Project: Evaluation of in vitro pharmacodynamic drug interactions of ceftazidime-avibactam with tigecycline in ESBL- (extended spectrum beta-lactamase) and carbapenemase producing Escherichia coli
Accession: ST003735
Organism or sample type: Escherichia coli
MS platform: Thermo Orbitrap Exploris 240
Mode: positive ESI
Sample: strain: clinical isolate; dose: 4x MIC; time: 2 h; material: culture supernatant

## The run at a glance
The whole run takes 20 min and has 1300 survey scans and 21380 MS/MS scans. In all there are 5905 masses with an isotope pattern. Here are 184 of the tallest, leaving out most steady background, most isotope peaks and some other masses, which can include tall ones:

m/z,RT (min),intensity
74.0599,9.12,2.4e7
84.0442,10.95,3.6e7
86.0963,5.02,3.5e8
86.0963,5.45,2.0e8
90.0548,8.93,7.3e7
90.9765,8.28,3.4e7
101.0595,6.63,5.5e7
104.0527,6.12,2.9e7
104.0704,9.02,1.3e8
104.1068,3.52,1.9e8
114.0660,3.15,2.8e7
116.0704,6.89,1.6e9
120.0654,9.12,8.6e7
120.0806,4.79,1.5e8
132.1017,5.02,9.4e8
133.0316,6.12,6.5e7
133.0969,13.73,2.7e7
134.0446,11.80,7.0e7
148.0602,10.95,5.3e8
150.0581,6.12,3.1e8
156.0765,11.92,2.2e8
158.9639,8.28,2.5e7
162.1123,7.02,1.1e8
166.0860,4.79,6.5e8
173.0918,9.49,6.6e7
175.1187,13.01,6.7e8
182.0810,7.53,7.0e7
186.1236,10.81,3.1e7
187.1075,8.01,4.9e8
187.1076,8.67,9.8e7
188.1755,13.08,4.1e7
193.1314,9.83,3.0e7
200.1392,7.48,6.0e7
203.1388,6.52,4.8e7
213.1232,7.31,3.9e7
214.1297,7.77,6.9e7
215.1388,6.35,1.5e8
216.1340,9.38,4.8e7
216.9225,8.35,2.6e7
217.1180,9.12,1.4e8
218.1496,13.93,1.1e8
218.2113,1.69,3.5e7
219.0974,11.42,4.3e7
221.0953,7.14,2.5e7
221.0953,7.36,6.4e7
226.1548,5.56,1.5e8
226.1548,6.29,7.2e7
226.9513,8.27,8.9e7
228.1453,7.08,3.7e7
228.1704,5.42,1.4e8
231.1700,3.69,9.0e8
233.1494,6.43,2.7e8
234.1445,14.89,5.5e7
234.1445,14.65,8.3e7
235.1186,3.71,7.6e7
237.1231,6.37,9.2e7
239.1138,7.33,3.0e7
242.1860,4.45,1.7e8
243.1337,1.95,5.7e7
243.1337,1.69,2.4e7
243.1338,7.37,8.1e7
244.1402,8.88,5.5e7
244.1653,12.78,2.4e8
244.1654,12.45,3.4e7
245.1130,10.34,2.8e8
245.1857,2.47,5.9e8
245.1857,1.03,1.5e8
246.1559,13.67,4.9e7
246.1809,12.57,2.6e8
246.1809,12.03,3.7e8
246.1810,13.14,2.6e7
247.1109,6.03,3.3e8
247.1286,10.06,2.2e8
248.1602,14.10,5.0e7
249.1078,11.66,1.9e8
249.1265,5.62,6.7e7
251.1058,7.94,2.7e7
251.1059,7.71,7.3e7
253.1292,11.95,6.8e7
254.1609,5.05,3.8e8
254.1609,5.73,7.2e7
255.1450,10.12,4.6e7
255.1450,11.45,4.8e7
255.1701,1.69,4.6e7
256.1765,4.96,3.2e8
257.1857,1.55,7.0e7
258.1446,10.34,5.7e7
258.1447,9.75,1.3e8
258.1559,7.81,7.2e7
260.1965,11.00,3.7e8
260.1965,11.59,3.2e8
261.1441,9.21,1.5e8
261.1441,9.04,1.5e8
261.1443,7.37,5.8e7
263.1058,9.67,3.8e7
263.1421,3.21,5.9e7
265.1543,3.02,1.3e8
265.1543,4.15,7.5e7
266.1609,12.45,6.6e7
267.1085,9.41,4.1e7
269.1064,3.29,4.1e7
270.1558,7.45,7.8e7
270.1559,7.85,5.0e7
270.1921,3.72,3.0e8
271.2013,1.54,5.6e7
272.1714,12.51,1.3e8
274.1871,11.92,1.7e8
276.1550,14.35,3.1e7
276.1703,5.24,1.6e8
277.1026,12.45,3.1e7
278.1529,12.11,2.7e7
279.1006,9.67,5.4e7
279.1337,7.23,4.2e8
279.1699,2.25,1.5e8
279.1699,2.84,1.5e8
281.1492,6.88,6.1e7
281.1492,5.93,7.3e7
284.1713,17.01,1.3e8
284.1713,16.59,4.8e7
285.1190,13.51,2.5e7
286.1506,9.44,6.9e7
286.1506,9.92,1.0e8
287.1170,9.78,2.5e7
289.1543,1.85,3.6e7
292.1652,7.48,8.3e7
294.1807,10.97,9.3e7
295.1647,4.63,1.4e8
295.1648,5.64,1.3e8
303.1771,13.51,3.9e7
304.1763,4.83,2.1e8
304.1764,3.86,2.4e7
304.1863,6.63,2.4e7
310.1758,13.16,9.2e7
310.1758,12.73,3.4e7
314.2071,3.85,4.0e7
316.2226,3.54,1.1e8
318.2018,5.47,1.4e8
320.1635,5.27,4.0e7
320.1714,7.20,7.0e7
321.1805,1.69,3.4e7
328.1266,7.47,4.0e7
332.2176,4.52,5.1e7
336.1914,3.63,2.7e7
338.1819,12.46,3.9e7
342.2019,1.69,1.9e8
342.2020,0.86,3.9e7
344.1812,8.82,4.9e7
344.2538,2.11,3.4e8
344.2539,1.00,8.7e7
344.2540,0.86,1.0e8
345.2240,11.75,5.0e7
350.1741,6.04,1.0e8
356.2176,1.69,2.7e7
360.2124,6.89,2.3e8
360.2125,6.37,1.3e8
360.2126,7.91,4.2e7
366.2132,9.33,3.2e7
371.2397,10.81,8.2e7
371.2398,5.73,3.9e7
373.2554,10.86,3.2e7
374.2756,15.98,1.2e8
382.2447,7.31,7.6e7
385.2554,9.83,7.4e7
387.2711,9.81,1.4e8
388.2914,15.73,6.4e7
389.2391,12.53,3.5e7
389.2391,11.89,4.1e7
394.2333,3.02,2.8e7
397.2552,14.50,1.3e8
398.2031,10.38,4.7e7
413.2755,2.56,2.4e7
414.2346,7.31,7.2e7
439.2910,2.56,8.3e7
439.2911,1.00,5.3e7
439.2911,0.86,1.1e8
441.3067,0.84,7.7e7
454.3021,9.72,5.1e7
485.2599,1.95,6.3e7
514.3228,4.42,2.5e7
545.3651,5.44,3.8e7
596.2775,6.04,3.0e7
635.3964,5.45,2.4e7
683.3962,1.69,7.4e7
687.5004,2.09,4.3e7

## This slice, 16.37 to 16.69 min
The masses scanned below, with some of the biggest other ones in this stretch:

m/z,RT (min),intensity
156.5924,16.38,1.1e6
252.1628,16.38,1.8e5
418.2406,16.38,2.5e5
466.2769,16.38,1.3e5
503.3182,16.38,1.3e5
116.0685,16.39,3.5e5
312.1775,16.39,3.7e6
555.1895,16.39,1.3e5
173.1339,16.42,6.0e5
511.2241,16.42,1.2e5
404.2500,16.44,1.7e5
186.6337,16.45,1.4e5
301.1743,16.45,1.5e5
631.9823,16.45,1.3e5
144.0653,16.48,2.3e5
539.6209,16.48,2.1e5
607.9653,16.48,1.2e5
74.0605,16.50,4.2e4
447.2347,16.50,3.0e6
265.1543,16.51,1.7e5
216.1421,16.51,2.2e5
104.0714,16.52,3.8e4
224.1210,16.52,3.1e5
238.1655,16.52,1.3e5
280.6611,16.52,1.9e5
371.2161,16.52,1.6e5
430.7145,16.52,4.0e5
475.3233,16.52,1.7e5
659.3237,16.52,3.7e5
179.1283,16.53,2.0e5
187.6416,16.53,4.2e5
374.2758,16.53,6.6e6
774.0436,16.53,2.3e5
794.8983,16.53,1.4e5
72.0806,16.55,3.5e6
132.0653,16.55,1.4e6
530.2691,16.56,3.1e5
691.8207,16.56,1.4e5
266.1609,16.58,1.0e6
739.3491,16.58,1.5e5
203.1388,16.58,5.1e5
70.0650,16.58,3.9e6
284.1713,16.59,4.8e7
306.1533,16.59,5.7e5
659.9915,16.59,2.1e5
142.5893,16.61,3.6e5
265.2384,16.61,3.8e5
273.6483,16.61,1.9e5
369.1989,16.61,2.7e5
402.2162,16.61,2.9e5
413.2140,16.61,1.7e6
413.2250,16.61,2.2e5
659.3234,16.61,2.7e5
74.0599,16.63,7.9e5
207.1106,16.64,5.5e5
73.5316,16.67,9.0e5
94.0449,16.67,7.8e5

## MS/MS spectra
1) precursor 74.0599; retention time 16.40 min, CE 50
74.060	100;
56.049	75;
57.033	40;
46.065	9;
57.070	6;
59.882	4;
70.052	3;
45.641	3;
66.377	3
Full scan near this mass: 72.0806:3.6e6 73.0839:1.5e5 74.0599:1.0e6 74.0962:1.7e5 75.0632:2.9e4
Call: Likely formula C3H7NO ([M+H]+, ion C3H8NO+).
Ranked candidates for C3H7NO [M+H]+: Aminoacetone, CC(=O)CN, p=0.39; Propanamide, CCC(N)=O, p=0.09; 2-aminoprop-2-en-1-ol, C=C(N)CO, p=0.03; other, p=0.49
Fragment ions: 74.060: precursor; 57.033: C3H5O+ (loss of NH3); 56.049: C3H6N+ (loss of H2O); 46.065: C2H8N+ (loss of CO)

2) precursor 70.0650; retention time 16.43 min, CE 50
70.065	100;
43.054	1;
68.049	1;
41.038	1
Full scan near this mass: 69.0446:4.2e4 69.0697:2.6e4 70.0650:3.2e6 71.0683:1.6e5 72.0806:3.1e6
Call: Composition C4H8N+; not identified further.
Fragment ions: 70.065: precursor; 43.054: C3H7+ (loss of HCN); 41.038: C3H5+ (loss of CH3N)

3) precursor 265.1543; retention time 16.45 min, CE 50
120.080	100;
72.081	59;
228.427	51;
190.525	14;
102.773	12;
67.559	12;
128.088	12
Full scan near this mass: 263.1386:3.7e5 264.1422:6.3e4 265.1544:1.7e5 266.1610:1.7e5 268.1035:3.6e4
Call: Best ion formula, uncertain: C14H21N2O3+. Class: Carboxylic acids and derivatives.
Ranked candidates for C14H20N2O3 [M+H]+: Valylphenylalanine, CC(C)C(N)C(=O)NC(Cc1ccccc1)C(=O)O, p=0.27; Phenylalanylvaline, CC(C)C(NC(=O)C(N)Cc1ccccc1)C(=O)O, p=0.08; other, p=0.65
Fragment ions: 120.080: C8H10N+; 72.081: C4H10N+

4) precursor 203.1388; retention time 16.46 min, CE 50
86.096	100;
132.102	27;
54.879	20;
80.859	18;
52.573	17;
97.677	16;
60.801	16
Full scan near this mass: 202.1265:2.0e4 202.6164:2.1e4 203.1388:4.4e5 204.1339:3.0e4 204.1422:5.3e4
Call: Likely formula C9H18N2O3 ([M+H]+, ion C9H19N2O3+). Class: Carboxylic acids and derivatives.
Ranked candidates for C9H18N2O3 [M+H]+: Ala-Leu, CC(C)CC(NC(=O)C(C)N)C(=O)O, p=0.39; Ala-Ile, CCC(C)C(NC(=O)C(C)N)C(=O)O, p=0.10; other, p=0.51
Fragment ions: 132.102: C6H14NO2+ (loss of C3H5NO); 86.096: C5H12N+

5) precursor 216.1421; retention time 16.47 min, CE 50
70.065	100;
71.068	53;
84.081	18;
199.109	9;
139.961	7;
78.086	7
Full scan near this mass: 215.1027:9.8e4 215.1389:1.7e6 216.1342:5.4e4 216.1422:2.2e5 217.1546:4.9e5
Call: Likely H-Pro-Val-OH, CC(C)C(NC(=O)C1CCCN1)C(=O)O or a close isomer (C10H18N2O3, [M+H]+). Class: Carboxylic acids and derivatives. What was isolated is the M+1 isotope of that ion.

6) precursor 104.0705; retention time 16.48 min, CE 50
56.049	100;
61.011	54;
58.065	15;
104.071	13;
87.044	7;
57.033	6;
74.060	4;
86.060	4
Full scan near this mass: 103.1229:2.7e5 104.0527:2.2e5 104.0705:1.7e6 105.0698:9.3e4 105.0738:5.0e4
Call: Likely formula C4H9NO2 ([M+H]+, ion C4H10NO2+).
Ranked candidates for C4H9NO2 [M+H]+: (3-aminooxetan-3-yl)methanol, NC1(CO)COC1, p=0.11; other, p=0.89
Fragment ions: 104.071: precursor; 87.044: C4H7O2+ (loss of NH3); 74.060: C3H8NO+ (loss of CH2O); 58.065: C3H8N+ (loss of CH2O2); 57.033: C3H5O+ (loss of CH5NO); 56.049: C3H6N+ (loss of CH4O2)

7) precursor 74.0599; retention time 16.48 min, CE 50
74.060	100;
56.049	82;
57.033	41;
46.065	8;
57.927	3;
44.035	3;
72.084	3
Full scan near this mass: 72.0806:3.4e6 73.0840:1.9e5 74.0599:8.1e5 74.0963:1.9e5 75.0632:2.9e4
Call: Likely formula C3H7NO ([M+H]+, ion C3H8NO+).
Ranked candidates for C3H7NO [M+H]+: Aminoacetone, CC(=O)CN, p=0.39; Propanamide, CCC(N)=O, p=0.09; 2-aminoprop-2-en-1-ol, C=C(N)CO, p=0.03; other, p=0.49
Fragment ions: 74.060: precursor; 57.033: C3H5O+ (loss of NH3); 56.049: C3H6N+ (loss of H2O); 46.065: C2H8N+ (loss of CO)

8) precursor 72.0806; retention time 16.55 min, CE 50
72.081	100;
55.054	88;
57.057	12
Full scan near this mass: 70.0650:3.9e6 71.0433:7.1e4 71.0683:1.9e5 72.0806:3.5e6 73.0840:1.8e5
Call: Composition C4H10N+; not identified further. Possibly formed in the source.
Fragment ions: 72.081: precursor; 55.054: C4H7+ (loss of NH3)

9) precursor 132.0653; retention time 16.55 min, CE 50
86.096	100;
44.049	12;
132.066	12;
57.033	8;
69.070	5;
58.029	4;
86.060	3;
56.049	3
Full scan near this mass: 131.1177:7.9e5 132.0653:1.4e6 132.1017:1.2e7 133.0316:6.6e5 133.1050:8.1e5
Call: Composition C5H10NO3+; not identified further. Some main peaks are unassigned, so the spectrum may be mixed. The spectrum may be mixed.

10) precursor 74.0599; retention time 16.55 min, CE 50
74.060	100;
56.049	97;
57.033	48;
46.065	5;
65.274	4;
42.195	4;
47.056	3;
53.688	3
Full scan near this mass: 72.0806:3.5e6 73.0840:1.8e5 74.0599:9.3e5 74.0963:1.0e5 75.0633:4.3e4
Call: Likely formula C3H7NO ([M+H]+, ion C3H8NO+).
Ranked candidates for C3H7NO [M+H]+: Aminoacetone, CC(=O)CN, p=0.39; Propanamide, CCC(N)=O, p=0.09; 2-aminoprop-2-en-1-ol, C=C(N)CO, p=0.03; other, p=0.49
Fragment ions: 74.060: precursor; 57.033: C3H5O+ (loss of NH3); 56.049: C3H6N+ (loss of H2O); 46.065: C2H8N+ (loss of CO)

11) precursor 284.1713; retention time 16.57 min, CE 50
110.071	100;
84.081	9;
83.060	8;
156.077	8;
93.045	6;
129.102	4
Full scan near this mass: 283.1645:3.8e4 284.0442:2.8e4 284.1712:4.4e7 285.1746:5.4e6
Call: [M+H]+ of C12H21N5O3; a weak lead is Histidinyl-Lysine, NCCCCC(NC(=O)C(N)Cc1c[nH]cn1)C(=O)O or something close to it. Class: Carboxylic acids and derivatives.
Ranked candidates for C12H21N5O3 [M+H]+: Histidinyl-Lysine, NCCCCC(NC(=O)C(N)Cc1c[nH]cn1)C(=O)O, p=0.33; lysylhistidine, NCCCCC(N)C(=O)NC(Cc1cnc[nH]1)C(=O)O, p=0.14; other, p=0.53
Fragment ions: 156.077: C6H10N3O2+; 129.102: C6H13N2O+; 110.071: C5H8N3+; 93.045: C5H5N2+; 84.081: C5H10N+; 83.060: C4H7N2+

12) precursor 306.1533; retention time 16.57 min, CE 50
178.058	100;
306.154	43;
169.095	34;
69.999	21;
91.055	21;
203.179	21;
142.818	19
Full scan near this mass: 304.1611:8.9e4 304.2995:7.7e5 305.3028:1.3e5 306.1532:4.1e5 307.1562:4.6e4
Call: Likely formula C12H21N5O3 ([M+Na]+, ion C12H21N5NaO3+). Class: Carboxylic acids and derivatives. This ion alone may not settle the call.
Fragment ions: 306.154: precursor; 178.058: C6H9N3NaO2+; 169.095: C6H14N2NaO2+; 91.055: C7H7+

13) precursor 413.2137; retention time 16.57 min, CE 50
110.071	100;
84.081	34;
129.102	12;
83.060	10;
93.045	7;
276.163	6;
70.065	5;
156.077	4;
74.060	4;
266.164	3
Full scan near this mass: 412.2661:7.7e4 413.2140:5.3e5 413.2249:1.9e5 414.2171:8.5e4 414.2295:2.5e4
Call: [M+H]+ of C17H28N6O6; a weak lead is NCCCCC(NC(=O)C(N)Cc1cnc[nH]1)C(=O)NC(CCC(=O)O)C(=O)O or something close to it. Class: Polypeptides.
Fragment ions: 156.077: C6H10N3O2+; 129.102: C6H13N2O+; 110.071: C5H8N3+; 93.045: C5H5N2+; 84.081: C5H10N+; 83.060: C4H7N2+; 70.065: C4H8N+

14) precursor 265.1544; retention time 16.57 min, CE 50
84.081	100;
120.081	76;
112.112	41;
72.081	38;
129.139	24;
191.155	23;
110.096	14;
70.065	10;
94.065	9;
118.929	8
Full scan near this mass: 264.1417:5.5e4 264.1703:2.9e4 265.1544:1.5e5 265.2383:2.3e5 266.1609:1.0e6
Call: Likely formula C14H20N2O3 ([M+H]+, ion C14H21N2O3+). Class: Carboxylic acids and derivatives. The spectrum may be mixed.
Fragment ions: 191.155: C12H19N2+ (loss of C2H2O3); 129.139: C7H17N2+; 120.081: C8H10N+; 112.112: C7H14N+; 110.096: C7H12N+; 94.065: C6H8N+; 84.081: C5H10N+; 72.081: C4H10N+; 70.065: C4H8N+

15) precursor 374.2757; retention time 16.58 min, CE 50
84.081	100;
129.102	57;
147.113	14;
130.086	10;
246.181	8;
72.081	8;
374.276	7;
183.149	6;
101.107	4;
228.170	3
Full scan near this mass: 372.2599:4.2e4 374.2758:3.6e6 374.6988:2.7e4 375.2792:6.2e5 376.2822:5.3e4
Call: [M+H]+ of C17H35N5O4; a weak lead is lysylvalyllysine, CC(C)C(NC(=O)C(N)CCCCN)C(=O)NC(CCCCN)C(=O)O or something close to it.
Fragment ions: 374.276: precursor; 246.181: C11H24N3O3+; 183.149: C10H19N2O+; 147.113: C6H15N2O2+; 130.086: C6H12NO2+; 129.102: C6H13N2O+; 84.081: C5H10N+; 72.081: C4H10N+

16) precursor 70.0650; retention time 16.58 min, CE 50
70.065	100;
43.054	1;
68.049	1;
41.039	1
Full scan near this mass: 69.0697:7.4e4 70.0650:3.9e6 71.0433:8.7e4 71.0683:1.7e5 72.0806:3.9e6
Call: Composition C4H8N+; not identified further.
Fragment ions: 70.065: precursor; 43.054: C3H7+ (loss of HCN); 41.039: C3H5+ (loss of CH3N)

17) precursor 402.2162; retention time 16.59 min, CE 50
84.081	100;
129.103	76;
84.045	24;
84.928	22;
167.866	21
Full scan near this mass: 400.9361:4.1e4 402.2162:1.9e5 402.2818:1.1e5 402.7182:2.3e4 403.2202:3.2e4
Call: Low-mass fragments fit 129.103 C6H13N2O+, 84.081 C5H10N+. Often a marker: 84.081 (lysine or pipecolate immonium); isomers are possible. No formula scored well. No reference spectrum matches.

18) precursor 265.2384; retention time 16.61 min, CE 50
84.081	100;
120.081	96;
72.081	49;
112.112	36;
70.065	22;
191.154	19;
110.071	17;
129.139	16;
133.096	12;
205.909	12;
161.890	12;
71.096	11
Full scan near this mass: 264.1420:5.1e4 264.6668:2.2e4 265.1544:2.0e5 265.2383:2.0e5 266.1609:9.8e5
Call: Likely formula C15H28N4 ([M+H]+, ion C15H29N4+). Class: Pyridines and derivatives.
Ranked candidates for C15H28N4 [M+H]+: NCCCNCCCCNCCCc1cccnc1 (in silico), p=0.19; NCCCNCCCCNCc1ccc(CN)cc1, p=0.03; other, p=0.78
Fragment ions: 191.154: C12H19N2+ (loss of C3H10N2); 129.139: C7H17N2+; 120.081: C8H10N+; 112.112: C7H14N+; 110.071: C5H8N3+; 84.081: C5H10N+; 72.081: C4H10N+; 70.065: C4H8N+

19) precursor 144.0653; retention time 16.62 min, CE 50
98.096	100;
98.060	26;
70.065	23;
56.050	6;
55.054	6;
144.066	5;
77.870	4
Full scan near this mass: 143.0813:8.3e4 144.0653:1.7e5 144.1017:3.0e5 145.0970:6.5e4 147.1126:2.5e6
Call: Likely formula C6H9NO3 ([M+H]+, ion C6H10NO3+). Some main peaks are unassigned, so the spectrum may be mixed. The spectrum may be mixed.

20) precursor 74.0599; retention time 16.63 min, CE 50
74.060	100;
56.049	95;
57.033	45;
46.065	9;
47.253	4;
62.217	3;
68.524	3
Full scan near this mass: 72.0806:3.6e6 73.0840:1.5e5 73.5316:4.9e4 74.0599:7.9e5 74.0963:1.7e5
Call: Likely formula C3H7NO ([M+H]+, ion C3H8NO+).
Ranked candidates for C3H7NO [M+H]+: Aminoacetone, CC(=O)CN, p=0.39; Propanamide, CCC(N)=O, p=0.09; 2-aminoprop-2-en-1-ol, C=C(N)CO, p=0.03; other, p=0.49
Fragment ions: 74.060: precursor; 57.033: C3H5O+ (loss of NH3); 56.049: C3H6N+ (loss of H2O); 46.065: C2H8N+ (loss of CO)

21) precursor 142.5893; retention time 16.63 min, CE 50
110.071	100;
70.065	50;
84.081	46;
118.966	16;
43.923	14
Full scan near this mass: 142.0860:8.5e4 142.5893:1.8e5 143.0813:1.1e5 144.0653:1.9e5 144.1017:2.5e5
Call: No formula scored well. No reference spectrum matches.

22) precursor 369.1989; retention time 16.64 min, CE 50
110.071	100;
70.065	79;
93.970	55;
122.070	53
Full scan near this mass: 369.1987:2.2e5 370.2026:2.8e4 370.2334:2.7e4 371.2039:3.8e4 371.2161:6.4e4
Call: [M+H]+ of C14H24N8O4; a weak lead is NC(N)=NCCCC(NC(=O)CNC(=O)C(N)Cc1cnc[nH]1)C(=O)O or something close to it.
Fragment ions: 122.070: C6H8N3+; 110.071: C5H8N3+; 70.065: C4H8N+

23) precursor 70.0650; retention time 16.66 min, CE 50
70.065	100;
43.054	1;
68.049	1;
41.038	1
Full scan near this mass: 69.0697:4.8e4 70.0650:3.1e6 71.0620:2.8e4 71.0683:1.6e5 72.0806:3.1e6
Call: Composition C4H8N+; not identified further.
Fragment ions: 70.065: precursor; 43.054: C3H7+ (loss of HCN); 41.038: C3H5+ (loss of CH3N)

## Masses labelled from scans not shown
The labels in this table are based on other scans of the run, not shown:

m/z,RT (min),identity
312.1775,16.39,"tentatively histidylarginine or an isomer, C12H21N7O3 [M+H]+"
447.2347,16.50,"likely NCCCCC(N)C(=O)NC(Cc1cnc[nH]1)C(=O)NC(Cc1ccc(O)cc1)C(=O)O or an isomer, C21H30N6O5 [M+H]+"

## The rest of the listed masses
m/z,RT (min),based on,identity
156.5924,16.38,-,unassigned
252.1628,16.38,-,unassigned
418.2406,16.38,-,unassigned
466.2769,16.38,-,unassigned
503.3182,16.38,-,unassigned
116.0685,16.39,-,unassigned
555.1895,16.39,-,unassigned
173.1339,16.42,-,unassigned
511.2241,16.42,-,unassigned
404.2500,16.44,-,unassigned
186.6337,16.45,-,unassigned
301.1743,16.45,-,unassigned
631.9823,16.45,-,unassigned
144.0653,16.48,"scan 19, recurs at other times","probably C6H9NO3 [M+H]+ (the spectrum may be mixed) (perhaps background, or a peak's tail)"
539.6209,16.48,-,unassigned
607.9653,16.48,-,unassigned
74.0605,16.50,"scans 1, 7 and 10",probably C3H7NO [M+H]+
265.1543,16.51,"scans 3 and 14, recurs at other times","probably C14H20N2O3 [M+H]+ (the spectrum may be mixed) (perhaps background, or a peak's tail)"
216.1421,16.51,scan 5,perhaps an isotope peak of C10H19N2O3+
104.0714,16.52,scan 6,probably C4H9NO2 [M+H]+
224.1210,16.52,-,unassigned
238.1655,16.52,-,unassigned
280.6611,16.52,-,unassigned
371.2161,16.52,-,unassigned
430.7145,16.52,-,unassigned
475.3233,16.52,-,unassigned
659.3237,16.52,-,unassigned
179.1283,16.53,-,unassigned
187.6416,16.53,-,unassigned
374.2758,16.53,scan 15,"tentatively lysylvalyllysine or an isomer, C17H35N5O4 [M+H]+"
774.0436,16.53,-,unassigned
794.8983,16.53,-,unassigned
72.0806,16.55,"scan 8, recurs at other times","C4H10N+ (perhaps background, or a peak's tail)"
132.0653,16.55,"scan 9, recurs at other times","probably C5H10NO3+ (the spectrum may be mixed) (perhaps background, or a peak's tail)"
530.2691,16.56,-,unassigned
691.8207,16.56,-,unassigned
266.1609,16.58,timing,probably [M+H-H2O]+ of the molecule that gives 284.1713 (tentatively Histidinyl-Lysine or an isomer)
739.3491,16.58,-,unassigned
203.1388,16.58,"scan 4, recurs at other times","probably C9H18N2O3 [M+H]+ (perhaps background, or a peak's tail)"
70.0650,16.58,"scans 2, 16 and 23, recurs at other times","C4H8N+ (perhaps background, or a peak's tail)"
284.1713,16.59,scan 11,"tentatively Histidinyl-Lysine or an isomer, C12H21N5O3 [M+H]+"
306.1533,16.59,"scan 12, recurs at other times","probably C12H21N5O3 [M+Na]+ (perhaps background, or a peak's tail)"
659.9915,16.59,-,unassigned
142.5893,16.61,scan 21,unassigned
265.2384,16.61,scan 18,probably C15H28N4 [M+H]+
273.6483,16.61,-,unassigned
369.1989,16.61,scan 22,"tentatively NC(N)=NCCCC(NC(=O)CNC(=O)C(N)Cc1cnc[nH]1)C(=O)O or an isomer, C14H24N8O4 [M+H]+"
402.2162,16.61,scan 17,unassigned
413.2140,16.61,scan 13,"tentatively NCCCCC(NC(=O)C(N)Cc1cnc[nH]1)C(=O)NC(CCC(=O)O)C(=O)O or an isomer, C17H28N6O6 [M+H]+"
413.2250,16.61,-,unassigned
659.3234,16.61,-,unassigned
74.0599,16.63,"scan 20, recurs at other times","probably C3H7NO [M+H]+ (perhaps background, or a peak's tail)"
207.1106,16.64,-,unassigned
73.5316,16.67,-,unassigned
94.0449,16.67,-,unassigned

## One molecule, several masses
- At 16.59 min, 2 masses probably come from one molecule, tentatively Histidinyl-Lysine or an isomer (C12H21N5O3): 284.1713 [M+H]+ and 266.1609 [M+H-H2O]+.